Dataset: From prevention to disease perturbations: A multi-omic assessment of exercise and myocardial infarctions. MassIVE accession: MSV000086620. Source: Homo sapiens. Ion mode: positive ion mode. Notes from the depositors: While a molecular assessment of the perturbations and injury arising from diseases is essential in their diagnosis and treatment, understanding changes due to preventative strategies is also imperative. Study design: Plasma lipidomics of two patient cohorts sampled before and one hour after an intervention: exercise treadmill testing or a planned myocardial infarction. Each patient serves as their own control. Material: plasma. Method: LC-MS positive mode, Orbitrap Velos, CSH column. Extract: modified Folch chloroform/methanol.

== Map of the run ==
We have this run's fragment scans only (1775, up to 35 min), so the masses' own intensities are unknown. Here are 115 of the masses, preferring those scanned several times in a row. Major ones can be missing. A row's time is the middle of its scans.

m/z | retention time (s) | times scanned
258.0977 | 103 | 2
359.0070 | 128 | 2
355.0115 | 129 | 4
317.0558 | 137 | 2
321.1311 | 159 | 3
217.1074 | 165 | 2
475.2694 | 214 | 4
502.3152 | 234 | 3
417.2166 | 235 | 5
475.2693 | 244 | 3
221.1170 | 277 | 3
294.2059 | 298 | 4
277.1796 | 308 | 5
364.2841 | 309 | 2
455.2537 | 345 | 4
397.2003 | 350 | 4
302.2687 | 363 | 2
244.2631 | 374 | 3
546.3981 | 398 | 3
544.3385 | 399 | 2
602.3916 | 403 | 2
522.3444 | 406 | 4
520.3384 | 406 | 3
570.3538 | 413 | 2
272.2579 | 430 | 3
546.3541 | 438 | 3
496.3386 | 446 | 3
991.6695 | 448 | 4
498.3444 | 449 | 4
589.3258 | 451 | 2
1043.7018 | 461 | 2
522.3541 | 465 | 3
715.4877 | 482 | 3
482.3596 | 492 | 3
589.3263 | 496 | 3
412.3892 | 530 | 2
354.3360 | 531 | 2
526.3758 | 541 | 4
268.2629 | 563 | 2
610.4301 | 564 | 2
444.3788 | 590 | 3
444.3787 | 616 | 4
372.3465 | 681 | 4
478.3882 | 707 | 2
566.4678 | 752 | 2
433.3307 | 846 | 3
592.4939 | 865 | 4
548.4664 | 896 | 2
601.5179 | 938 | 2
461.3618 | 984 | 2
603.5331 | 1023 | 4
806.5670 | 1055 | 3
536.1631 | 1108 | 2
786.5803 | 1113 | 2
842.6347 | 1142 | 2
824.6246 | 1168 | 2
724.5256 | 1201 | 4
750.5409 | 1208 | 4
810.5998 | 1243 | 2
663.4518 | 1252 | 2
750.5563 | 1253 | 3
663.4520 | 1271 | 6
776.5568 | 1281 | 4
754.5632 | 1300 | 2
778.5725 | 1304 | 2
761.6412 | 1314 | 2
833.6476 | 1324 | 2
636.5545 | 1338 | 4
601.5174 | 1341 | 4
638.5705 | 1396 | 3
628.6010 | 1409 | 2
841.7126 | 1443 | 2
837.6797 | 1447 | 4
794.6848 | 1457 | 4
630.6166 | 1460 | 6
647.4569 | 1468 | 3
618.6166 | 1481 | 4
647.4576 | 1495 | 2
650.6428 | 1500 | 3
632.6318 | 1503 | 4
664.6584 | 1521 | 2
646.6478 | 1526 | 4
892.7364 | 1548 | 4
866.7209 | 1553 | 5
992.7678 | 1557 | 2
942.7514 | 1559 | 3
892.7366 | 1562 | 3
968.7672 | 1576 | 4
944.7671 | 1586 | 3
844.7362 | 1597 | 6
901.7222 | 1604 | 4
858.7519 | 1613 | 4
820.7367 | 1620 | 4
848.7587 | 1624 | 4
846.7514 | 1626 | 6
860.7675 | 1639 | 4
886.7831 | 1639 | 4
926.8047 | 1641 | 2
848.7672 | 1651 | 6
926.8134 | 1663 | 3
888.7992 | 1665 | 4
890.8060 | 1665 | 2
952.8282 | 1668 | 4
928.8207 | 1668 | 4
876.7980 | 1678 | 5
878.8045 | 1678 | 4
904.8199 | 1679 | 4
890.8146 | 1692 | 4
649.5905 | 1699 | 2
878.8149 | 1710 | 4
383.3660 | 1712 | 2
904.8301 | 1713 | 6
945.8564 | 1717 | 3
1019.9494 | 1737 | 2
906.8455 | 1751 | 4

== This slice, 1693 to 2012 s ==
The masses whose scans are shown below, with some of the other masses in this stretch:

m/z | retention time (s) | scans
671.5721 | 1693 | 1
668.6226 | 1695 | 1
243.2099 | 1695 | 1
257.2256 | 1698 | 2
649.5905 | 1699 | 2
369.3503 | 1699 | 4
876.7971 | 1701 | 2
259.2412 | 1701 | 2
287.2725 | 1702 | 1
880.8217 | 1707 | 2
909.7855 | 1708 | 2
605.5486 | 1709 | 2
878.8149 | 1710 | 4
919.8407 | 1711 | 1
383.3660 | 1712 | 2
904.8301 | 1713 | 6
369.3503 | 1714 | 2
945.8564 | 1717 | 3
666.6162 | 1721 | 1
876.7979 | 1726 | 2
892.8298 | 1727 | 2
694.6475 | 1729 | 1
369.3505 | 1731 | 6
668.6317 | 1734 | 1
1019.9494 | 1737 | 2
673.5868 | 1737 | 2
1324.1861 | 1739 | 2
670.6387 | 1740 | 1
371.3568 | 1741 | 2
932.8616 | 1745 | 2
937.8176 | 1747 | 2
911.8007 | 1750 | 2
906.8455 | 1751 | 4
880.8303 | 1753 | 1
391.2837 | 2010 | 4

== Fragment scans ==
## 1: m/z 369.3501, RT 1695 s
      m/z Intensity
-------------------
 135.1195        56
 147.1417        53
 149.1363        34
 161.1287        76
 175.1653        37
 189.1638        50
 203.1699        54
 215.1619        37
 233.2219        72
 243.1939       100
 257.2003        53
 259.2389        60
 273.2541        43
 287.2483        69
Best ion formula, uncertain: C27H45+. This scan alone may not settle the call. Some main peaks are unassigned, so the spectrum may be mixed.

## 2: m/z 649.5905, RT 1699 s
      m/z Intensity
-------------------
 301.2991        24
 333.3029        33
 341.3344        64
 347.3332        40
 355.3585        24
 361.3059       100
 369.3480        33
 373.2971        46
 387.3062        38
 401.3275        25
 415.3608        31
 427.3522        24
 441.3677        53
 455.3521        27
Best ion formula, uncertain: C45H77O2+. This scan alone may not settle the call. Some main peaks are unassigned, so the spectrum may be mixed.

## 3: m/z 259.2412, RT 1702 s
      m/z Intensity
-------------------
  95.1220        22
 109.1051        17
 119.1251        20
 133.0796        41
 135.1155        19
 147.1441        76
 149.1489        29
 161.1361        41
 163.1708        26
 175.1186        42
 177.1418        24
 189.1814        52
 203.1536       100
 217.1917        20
The ion is C19H31+. This scan alone may not settle the call. Some main peaks are unassigned, so the spectrum may be mixed.

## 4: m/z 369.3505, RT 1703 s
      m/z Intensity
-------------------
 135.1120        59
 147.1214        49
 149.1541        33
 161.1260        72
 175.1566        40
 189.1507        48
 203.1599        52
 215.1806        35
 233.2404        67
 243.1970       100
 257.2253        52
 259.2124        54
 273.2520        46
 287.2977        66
Best ion formula, uncertain: C27H45+. This scan alone may not settle the call. Some main peaks are unassigned, so the spectrum may be mixed.

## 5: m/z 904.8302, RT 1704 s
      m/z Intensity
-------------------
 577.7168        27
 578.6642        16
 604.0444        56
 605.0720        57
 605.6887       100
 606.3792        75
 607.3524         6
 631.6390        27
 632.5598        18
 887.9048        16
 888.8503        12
Best ion formula, uncertain: C57H110NO6+. Some main peaks are unassigned, so the spectrum may be mixed.

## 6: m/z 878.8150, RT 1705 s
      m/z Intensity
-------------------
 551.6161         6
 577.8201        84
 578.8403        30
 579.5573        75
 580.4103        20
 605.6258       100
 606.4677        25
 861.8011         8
The ion is C55H108NO6+. This scan alone may not settle the call.

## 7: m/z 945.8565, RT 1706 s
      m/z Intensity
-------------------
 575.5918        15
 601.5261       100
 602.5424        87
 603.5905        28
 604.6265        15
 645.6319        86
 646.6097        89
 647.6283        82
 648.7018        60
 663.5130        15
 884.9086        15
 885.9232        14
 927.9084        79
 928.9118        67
The ion is C59H113N2O6+. This ion alone may not settle the call.

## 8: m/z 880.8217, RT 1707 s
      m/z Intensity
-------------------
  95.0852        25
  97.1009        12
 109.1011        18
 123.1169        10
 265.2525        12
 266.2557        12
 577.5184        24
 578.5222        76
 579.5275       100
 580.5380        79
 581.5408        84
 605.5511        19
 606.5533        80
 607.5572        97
Best ion formula, uncertain: C55H108NO6+. What was isolated is the M+2 isotope of that ion.

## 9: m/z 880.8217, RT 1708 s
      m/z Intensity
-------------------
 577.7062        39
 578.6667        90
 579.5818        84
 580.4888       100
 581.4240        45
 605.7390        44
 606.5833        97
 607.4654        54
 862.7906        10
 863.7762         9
Best ion formula, uncertain: C55H108NO6+. What was isolated is the M+2 isotope of that ion.

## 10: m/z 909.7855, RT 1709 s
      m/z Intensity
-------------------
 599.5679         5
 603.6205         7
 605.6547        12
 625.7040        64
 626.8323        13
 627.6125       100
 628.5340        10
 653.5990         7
The ion is C57H106NaO6+. This scan alone may not settle the call.

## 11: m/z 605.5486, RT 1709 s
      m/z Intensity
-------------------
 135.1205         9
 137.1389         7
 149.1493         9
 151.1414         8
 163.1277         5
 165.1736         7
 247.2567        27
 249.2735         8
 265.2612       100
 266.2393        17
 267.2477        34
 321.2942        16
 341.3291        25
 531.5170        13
Best ion formula, uncertain: C39H73O4+. Some main peaks are unassigned, so the spectrum may be mixed.

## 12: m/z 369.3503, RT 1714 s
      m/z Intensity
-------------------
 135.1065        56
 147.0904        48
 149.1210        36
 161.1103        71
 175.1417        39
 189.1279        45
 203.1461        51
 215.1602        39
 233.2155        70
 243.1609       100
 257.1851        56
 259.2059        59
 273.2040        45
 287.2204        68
Best ion formula, uncertain: C27H45+. This scan alone may not settle the call. Some main peaks are unassigned, so the spectrum may be mixed.

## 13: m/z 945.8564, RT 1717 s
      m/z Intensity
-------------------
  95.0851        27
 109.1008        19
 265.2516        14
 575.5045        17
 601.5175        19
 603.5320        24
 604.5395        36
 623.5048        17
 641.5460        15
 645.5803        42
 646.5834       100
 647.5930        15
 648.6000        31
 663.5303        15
Best ion formula, uncertain: C59H113N2O6+. This ion alone may not settle the call. Estimated probability 0.80.
Fragment ions: 95.0851 C7H11+; 109.1008 C8H13+; 265.2516 C18H33O+; 575.5045 C37H67O4+; 601.5175 C39H69O4+; 603.5320 C34H71N2O6+; 641.5460 C37H73N2O6+; 645.5803 C42H77O4+; 647.5930 C37H79N2O6+; 663.5303 C39H71N2O6+

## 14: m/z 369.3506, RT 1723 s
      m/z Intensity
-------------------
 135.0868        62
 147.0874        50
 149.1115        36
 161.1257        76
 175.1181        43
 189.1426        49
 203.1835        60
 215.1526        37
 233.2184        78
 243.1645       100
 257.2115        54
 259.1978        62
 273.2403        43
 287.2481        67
Best ion formula, uncertain: C27H45+. This scan alone may not settle the call. Some main peaks are unassigned, so the spectrum may be mixed.

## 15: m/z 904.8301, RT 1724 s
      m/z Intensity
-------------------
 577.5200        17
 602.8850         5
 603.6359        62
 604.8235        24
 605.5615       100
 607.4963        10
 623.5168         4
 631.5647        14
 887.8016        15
The ion is C57H110NO6+. This scan alone may not settle the call.

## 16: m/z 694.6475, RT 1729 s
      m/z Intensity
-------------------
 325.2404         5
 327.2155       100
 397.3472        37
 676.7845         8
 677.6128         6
Best ion formula, uncertain: C47H84NO2+. This scan alone may not settle the call. Some main peaks are unassigned, so the spectrum may be mixed.

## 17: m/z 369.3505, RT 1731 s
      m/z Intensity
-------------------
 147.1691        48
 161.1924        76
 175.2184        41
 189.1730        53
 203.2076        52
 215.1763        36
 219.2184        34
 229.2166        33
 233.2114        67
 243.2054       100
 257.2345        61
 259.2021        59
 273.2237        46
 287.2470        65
Best ion formula, uncertain: C27H45+. This scan alone may not settle the call. Some main peaks are unassigned, so the spectrum may be mixed.

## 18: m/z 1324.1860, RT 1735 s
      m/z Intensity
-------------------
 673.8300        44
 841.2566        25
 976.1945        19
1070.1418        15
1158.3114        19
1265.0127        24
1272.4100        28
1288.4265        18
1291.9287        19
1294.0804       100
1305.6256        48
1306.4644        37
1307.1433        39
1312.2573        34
The ion is C90H156NaO4+. This ion alone may not settle the call.

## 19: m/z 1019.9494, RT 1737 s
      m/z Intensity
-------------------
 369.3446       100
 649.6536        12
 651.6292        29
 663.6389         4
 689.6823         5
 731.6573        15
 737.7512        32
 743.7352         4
Best ion formula, uncertain: C72H123O2+. This scan alone may not settle the call. Some main peaks are unassigned, so the spectrum may be mixed.

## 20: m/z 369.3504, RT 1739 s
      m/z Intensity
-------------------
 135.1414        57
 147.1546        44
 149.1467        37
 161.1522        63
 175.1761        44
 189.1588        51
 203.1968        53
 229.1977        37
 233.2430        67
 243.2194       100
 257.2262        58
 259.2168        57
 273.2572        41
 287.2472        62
Best ion formula, uncertain: C27H45+. This scan alone may not settle the call. Some main peaks are unassigned, so the spectrum may be mixed.

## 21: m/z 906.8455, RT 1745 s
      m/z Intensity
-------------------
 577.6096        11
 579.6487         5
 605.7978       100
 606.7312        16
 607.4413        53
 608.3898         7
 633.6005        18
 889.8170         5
The ion is C57H112NO6+. This scan alone may not settle the call.

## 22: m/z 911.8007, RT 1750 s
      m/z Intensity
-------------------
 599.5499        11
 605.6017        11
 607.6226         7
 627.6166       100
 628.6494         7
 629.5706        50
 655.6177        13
The ion is C57H108NaO6+. This scan alone may not settle the call.

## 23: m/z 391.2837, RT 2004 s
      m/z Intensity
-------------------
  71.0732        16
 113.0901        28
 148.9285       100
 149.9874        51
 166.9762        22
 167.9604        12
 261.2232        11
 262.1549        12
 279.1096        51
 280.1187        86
Best ion formula, uncertain: C24H39O4+. This scan alone may not settle the call. Some main peaks are unassigned, so the spectrum may be mixed.

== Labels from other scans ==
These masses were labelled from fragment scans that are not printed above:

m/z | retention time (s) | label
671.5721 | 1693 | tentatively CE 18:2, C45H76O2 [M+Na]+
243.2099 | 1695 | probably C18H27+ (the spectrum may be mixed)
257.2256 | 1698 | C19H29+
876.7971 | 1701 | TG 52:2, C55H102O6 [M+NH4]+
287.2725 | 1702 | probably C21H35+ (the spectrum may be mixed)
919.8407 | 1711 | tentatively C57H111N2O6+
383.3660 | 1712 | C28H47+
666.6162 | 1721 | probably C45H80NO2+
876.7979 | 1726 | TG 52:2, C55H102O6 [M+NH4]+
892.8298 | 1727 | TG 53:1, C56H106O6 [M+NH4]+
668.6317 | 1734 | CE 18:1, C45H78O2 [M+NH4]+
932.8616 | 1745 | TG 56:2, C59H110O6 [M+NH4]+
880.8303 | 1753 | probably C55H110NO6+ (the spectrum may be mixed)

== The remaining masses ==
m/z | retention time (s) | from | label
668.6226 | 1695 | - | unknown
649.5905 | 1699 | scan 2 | tentatively C45H77O2+ (the spectrum may be mixed)
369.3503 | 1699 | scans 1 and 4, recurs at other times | tentatively C27H45+ (the spectrum may be mixed) (perhaps background, or a peak's tail)
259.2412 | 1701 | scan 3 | probably C19H31+ (the spectrum may be mixed)
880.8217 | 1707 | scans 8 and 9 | perhaps an isotope peak of C55H108NO6+
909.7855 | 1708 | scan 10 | probably C57H106NaO6+
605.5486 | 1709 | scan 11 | tentatively C39H73O4+ (the spectrum may be mixed)
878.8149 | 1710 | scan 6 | probably C55H108NO6+
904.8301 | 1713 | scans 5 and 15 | tentatively C57H110NO6+ (the spectrum may be mixed)
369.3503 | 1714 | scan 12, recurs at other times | tentatively C27H45+ (the spectrum may be mixed) (perhaps background, or a peak's tail)
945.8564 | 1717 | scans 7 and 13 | probably C59H113N2O6+
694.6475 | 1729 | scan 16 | tentatively C47H84NO2+ (the spectrum may be mixed)
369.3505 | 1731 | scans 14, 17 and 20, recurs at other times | tentatively C27H45+ (the spectrum may be mixed) (perhaps background, or a peak's tail)
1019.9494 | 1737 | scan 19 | tentatively C72H123O2+ (the spectrum may be mixed)
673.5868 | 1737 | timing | probably [M+Na]+ of the molecule that gives 668.6317 (CE 18:1)
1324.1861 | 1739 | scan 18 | probably C90H156NaO4+
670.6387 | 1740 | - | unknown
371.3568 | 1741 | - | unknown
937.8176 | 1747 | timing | probably [M+Na]+ of the molecule that gives 932.8616 (TG 56:2)
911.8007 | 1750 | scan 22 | probably C57H108NaO6+
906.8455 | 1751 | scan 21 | probably C57H112NO6+
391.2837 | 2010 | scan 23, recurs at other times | tentatively C24H39O4+ (the spectrum may be mixed) (perhaps background, or a peak's tail)

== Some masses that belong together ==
- At 1734 s, 2 masses probably come from one molecule, CE 18:1 (C45H78O2): 668.6317 [M+NH4]+ and 673.5868 [M+Na]+.
- At 1745 s, 2 masses probably come from one molecule, TG 56:2 (C59H110O6): 932.8616 [M+NH4]+ and 937.8176 [M+Na]+.